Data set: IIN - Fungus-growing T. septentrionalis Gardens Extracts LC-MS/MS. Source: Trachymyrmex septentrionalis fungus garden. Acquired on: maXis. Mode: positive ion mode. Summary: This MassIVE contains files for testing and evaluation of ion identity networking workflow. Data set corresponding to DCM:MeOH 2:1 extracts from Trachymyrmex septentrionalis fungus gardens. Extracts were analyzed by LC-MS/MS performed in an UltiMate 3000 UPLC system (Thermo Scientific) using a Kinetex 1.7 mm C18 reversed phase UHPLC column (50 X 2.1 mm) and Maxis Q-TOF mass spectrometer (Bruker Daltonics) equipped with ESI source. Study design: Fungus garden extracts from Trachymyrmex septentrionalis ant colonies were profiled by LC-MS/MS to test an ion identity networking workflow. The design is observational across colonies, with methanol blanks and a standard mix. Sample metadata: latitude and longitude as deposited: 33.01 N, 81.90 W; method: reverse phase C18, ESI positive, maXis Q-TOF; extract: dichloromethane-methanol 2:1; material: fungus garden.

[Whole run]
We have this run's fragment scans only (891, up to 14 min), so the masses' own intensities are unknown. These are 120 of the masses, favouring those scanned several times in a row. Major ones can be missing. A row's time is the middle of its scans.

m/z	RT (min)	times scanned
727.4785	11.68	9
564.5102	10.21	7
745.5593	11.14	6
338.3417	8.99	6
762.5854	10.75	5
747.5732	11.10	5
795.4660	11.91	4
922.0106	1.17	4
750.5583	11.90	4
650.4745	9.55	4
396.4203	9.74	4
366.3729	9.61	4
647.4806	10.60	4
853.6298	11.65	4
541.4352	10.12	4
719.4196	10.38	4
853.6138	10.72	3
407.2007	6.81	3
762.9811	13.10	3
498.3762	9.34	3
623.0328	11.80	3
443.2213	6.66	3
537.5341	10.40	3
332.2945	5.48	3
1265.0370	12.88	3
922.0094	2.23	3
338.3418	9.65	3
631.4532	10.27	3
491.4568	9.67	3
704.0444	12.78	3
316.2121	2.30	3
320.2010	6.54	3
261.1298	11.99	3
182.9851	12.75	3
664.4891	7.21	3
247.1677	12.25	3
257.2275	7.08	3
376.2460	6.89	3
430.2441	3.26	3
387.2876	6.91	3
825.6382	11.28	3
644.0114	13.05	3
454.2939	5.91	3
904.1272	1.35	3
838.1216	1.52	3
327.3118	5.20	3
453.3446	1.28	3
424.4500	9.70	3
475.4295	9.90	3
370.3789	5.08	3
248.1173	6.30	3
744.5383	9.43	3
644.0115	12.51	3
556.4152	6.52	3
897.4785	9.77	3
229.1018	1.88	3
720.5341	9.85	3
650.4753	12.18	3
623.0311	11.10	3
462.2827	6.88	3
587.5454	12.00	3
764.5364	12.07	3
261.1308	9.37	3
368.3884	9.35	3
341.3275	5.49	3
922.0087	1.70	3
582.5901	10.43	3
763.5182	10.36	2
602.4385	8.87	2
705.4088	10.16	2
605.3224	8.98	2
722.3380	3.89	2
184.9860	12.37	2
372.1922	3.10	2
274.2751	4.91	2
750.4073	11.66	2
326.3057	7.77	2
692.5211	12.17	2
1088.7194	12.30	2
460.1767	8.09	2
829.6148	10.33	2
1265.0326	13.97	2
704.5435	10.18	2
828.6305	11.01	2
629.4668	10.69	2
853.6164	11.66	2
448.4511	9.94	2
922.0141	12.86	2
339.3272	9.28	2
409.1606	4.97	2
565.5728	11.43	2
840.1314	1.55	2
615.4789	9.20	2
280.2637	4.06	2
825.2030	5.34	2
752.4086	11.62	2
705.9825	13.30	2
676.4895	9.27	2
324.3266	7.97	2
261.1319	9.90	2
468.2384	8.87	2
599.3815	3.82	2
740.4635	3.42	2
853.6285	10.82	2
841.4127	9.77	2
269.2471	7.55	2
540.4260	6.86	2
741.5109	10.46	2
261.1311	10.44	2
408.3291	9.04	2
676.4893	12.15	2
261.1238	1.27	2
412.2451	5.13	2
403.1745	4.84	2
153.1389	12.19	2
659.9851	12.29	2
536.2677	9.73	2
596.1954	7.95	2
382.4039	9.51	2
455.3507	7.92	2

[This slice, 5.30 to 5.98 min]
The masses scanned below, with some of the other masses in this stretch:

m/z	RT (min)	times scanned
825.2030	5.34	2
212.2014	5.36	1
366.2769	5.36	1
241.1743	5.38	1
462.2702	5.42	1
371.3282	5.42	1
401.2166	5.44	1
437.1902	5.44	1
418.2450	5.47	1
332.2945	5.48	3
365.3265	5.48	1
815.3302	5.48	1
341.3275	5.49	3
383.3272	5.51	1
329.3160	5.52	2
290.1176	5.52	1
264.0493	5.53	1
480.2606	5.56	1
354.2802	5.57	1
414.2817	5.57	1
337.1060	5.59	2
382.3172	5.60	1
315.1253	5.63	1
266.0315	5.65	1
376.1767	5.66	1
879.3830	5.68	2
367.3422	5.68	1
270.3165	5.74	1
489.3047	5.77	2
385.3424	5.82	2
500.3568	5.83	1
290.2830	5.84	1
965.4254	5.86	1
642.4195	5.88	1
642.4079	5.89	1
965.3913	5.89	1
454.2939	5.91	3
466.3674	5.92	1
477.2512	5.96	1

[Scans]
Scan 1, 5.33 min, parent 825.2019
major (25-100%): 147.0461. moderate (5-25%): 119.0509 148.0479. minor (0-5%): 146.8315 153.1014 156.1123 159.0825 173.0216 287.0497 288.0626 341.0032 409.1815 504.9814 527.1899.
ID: Best ion formula, uncertain: C43H37O17+. This ion alone may not settle the call. Some main peaks are unassigned, so the spectrum may be mixed.

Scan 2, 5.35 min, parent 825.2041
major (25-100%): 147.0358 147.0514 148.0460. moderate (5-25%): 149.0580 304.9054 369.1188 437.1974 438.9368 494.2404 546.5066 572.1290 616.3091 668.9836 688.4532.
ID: Best ion formula, uncertain: C43H37O17+. This ion alone may not settle the call. Some main peaks are unassigned, so the spectrum may be mixed.

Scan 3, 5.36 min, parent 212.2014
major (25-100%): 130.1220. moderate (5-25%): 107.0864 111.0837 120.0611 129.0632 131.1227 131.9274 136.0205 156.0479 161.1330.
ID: Best ion formula, uncertain: C13H26NO+. Some main peaks are unassigned, so the spectrum may be mixed.

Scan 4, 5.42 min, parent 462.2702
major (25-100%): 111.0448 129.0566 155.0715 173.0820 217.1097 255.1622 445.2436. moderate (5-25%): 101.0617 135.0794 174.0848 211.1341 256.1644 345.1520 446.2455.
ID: Best ion formula, uncertain: C22H40NO9+. Confidence 0.65.
Peak formulas, by exact mass: 445.2436 C22H37O9+ loss of NH3; 345.1520 C16H25O8+; 211.1341 C12H19O3+; 173.0820 C8H13O4+; 155.0715 C8H11O3+; 135.0794 C9H11O+; 111.0448 C6H7O2+

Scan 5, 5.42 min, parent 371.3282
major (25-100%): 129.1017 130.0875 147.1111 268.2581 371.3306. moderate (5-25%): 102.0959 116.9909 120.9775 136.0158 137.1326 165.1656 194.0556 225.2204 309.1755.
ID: Best ion formula, uncertain: C21H43N2O3+.

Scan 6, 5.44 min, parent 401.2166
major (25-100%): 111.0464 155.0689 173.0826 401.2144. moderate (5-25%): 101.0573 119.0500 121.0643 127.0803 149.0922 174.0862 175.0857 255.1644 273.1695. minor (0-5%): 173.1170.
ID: Best ion formula, uncertain: C20H33O8+.

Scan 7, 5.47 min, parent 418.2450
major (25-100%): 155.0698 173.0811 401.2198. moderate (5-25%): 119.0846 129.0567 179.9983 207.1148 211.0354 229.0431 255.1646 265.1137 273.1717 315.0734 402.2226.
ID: Precursor loses NH3 to 401.2198.

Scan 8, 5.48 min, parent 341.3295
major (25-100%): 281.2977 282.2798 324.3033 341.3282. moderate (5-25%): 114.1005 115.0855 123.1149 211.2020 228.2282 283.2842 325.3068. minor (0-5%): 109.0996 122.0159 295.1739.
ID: [M+H]+ of C19H40N4O; a weak lead is N-[4-(diaminomethylideneamino)butyl]tetradecanamide, CCCCCCCCCCCCCC(=O)NCCCCN=C(N)N or something close to it. This scan alone may not settle the call. Confidence 0.67.
Peak formulas, by exact mass: 341.3282 C19H41N4O+ (precursor); 324.3033 C19H38N3O+ loss of NH3; 282.2798 C18H36NO+ loss of CH5N3; 115.0855 C5H11N2O+
Candidates for C19H40N4O [M+H]+, with the chance of each: N-[4-(diaminomethylideneamino)butyl]tetradecanamide, CCCCCCCCCCCCCC(=O)NCCCCN=C(N)N: 0.35; 5-(diaminomethylideneamino)-N-tridecylpentanamide, CCCCCCCCCCCCCNC(=O)CCCCN=C(N)N: 0.03; not listed: 0.62

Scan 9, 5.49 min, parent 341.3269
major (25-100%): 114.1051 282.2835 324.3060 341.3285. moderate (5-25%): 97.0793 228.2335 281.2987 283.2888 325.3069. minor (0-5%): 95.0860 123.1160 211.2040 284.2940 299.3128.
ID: Composition C19H41N4O+; not identified further. This scan alone may not settle the call. Some main peaks are unassigned, so the spectrum may be mixed.

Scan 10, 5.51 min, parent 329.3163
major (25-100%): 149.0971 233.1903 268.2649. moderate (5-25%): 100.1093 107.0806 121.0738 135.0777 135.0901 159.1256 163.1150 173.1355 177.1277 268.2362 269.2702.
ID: Composition C19H41N2O2+; not identified further. This scan alone may not settle the call.

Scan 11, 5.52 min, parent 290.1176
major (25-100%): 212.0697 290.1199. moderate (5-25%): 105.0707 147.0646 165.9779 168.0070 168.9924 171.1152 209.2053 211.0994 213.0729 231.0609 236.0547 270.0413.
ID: Precursor loses C6H6 to 212.0697. Low-mass fragments fit 105.0707 C8H9+.

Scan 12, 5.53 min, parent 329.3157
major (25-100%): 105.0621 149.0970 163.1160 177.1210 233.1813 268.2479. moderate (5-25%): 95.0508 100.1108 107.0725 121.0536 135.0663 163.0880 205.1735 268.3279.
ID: Composition C19H41N2O2+; not identified further. This scan alone may not settle the call. Some main peaks are unassigned, so the spectrum may be mixed.

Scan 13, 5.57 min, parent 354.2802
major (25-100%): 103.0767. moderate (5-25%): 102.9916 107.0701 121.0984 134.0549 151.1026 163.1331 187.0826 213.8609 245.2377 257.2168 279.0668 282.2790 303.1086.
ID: Low-mass fragments fit 163.1331 C8H19O3+, 107.0701 C4H11O3+.

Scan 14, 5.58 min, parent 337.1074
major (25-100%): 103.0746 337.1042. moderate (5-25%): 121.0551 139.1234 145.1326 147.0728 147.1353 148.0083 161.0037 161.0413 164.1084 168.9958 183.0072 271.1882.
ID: Best ion formula, uncertain: C18H18NaO5+. This scan alone may not settle the call.

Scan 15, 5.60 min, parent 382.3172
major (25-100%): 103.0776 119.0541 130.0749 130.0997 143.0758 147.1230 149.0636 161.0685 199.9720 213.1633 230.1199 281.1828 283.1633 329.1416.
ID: Low-mass fragments fit 147.1230 C5H15N4O+.

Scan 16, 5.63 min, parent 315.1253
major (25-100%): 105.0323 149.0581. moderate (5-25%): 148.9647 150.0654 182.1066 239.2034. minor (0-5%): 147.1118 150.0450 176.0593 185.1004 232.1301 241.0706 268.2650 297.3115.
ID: Best ion formula, uncertain: C18H19O5+. This scan alone may not settle the call. Some main peaks are unassigned, so the spectrum may be mixed.

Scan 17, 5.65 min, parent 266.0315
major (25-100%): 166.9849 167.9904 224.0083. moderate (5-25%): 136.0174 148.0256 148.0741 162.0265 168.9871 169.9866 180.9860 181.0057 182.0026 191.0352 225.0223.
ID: Best ion formula, uncertain: C12H12NO2S2+. This scan alone may not settle the call. Some main peaks are unassigned, so the spectrum may be mixed.

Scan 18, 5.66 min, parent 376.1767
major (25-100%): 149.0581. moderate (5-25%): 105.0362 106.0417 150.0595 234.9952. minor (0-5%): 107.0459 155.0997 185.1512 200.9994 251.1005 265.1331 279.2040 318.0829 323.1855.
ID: Best ion formula, uncertain: C20H26NO6+. This scan alone may not settle the call. Some main peaks are unassigned, so the spectrum may be mixed.

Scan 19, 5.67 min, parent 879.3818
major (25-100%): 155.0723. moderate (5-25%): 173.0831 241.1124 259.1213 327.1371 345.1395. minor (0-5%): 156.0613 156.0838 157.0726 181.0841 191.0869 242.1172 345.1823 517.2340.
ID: Best ion formula, uncertain: C40H63O21+. This ion alone may not settle the call. Some main peaks are unassigned, so the spectrum may be mixed.

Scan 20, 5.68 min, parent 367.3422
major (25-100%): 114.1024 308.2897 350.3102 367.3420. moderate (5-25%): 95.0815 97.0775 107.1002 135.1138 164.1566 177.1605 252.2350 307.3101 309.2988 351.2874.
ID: Ion C21H43N4O+, likely [M+H]+ of C21H42N4O; structure open.

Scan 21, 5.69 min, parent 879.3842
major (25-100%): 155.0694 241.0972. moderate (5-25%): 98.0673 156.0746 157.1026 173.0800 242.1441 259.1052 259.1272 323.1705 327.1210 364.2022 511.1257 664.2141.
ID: Tentatively CC(O)CC(=O)OC(C)CC(=O)OC(C)CC(=O)OC(C)CC(=O)OC(C)CC(=O)OC(C)CC(=O)OC(C)CC(=O)OC(C)CC(=O)OC(C)CC(=O)OC(C)CC(=O)O (C40H62O21, [M+H]+). Confidence 0.58. Likely class: Carboxylic acids and derivatives. This scan alone may not settle the call.
Peak formulas, by exact mass: 511.1257 C19H27O16+; 327.1210 C19H19O5+; 323.1705 C14H27O8+; 173.0800 C8H13O4+; 155.0694 C8H11O3+
Candidates for C40H62O21 [M+H]+, with the chance of each: CC(O)CC(=O)OC(C)CC(=O)OC(C)CC(=O)OC(C)CC(=O)OC(C)CC(=O)OC(C)CC(=O)OC(C)CC(=O)OC(C)CC(=O)OC(C)CC(=O)OC(C)CC(=O)O: 0.58; not listed: 0.42

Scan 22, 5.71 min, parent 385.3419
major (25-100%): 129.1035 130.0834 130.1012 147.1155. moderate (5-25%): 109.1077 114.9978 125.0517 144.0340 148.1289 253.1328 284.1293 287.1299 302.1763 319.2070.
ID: Best ion formula, uncertain: C22H45N2O3+. This scan alone may not settle the call. Some main peaks are unassigned, so the spectrum may be mixed.

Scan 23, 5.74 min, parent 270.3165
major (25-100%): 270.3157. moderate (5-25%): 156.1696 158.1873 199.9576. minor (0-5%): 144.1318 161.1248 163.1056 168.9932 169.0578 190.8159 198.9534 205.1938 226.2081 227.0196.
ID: Composition C18H40N+; not identified further. This scan alone may not settle the call.

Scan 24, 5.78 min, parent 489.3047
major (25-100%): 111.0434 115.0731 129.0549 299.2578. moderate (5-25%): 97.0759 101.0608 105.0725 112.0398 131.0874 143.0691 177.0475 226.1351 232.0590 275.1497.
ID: Low-mass fragments fit 112.0398 C5H6NO2+, 101.0608 C5H9O2+, 97.0759 C5H9N2+.

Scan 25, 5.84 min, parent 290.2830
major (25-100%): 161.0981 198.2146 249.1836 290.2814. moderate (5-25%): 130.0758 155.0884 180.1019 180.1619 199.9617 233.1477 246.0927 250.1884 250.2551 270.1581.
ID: Best ion formula, uncertain: C20H36N+. This scan alone may not settle the call. Some main peaks are unassigned, so the spectrum may be mixed.

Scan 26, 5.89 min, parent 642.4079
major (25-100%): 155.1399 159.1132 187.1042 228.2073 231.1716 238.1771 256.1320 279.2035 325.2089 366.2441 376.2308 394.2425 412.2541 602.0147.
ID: [M+H]+ of C31H55N5O9; a weak lead is Stephensiolide D, CCCCCCCCCC(=O)NC1C(=O)NC(CO)C(=O)NC(CO)C(=O)NC(C(C)C)C(=O)NC(C(C)CC)C(=O)OC1C or something close to it. This scan alone may not settle the call. Confidence 0.50.
Peak formulas, by exact mass: 325.2089 C12H29N4O6+; 279.2035 C11H27N4O4+; 256.1320 C16H18NO2+; 238.1771 C9H24N3O4+; 231.1716 C11H23N2O3+; 228.2073 C12H26N3O+; 159.1132 C7H15N2O2+
Candidates for C31H55N5O9 [M+H]+, with the chance of each: Stephensiolide D, CCCCCCCCCC(=O)NC1C(=O)NC(CO)C(=O)NC(CO)C(=O)NC(C(C)C)C(=O)NC(C(C)CC)C(=O)OC1C: 0.28; not listed: 0.72

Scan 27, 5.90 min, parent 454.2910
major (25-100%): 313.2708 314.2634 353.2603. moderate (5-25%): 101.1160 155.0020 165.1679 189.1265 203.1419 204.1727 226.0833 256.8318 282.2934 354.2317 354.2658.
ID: lysophosphatidylethanolamine; LPE 16:0; C21H44NO7P; [M+H]+.
Peak formulas, by exact mass: 354.2658 C20H36NO4+; 313.2708 C19H37O3+; 226.0833 C7H17NO5P+; 203.1419 C14H19O+; 189.1265 C13H17O+

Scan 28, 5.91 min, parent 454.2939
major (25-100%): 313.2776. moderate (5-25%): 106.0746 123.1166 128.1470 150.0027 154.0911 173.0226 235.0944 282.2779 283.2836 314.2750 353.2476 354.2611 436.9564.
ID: Best ion formula, uncertain: C21H45NO7P+. Some main peaks are unassigned, so the spectrum may be mixed.

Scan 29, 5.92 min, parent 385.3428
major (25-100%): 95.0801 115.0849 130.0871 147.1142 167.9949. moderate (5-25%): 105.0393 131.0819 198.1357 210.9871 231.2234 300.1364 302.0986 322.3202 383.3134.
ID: Best ion formula, uncertain: C22H45N2O3+. This scan alone may not settle the call. Some main peaks are unassigned, so the spectrum may be mixed.

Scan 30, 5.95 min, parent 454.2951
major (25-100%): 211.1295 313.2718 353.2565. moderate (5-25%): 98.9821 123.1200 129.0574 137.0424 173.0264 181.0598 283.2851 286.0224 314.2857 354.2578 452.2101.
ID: Tentatively the lipid LPE 16:0 (C21H44NO7P, [M+H]+). This scan alone may not settle the call. Confidence 0.68.
Peak formulas, by exact mass: 313.2718 C19H37O3+

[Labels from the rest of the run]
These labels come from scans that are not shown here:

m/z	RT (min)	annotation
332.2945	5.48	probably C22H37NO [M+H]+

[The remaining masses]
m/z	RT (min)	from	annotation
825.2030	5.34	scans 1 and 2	tentatively C43H37O17+ (the spectrum may be mixed)
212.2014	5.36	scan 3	tentatively C13H26NO+ (the spectrum may be mixed)
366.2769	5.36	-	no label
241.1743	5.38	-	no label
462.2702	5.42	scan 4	tentatively C22H40NO9+
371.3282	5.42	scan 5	tentatively C21H43N2O3+
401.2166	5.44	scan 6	tentatively C20H33O8+
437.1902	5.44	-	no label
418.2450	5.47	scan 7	no label
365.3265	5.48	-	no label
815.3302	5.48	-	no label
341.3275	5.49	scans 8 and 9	tentatively N-[4-(diaminomethylideneamino)butyl]tetradecanamide or an isomer, C19H40N4O [M+H]+
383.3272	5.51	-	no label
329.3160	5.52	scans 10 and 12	probably C19H41N2O2+
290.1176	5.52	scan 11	no label
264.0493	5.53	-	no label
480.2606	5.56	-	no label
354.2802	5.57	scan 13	no label
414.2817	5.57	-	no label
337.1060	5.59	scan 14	tentatively C18H18NaO5+
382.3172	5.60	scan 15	no label
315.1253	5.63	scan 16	tentatively C18H19O5+ (the spectrum may be mixed)
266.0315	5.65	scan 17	tentatively C12H12NO2S2+ (the spectrum may be mixed)
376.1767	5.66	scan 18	tentatively C20H26NO6+ (the spectrum may be mixed)
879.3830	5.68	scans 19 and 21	tentatively CC(O)CC(=O)OC(C)CC(=O)OC(C)CC(=O)OC(C)CC(=O)OC(C)CC(=O)OC(C)CC(=O)OC(C)CC(=O)OC(C)CC(=O)OC(C)CC(=O)OC(C)CC(=O)O, C40H62O21 [M+H]+
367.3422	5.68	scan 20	probably C21H42N4O [M+H]+
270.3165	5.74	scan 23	probably C18H40N+
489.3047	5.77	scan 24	no label
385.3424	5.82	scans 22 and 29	tentatively C22H45N2O3+ (the spectrum may be mixed)
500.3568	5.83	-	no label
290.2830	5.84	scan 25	tentatively C20H36N+ (the spectrum may be mixed)
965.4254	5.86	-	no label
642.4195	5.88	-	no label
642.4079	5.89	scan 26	tentatively Stephensiolide D or an isomer, C31H55N5O9 [M+H]+
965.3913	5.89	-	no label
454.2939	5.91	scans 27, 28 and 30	LPE 16:0, C21H44NO7P [M+H]+
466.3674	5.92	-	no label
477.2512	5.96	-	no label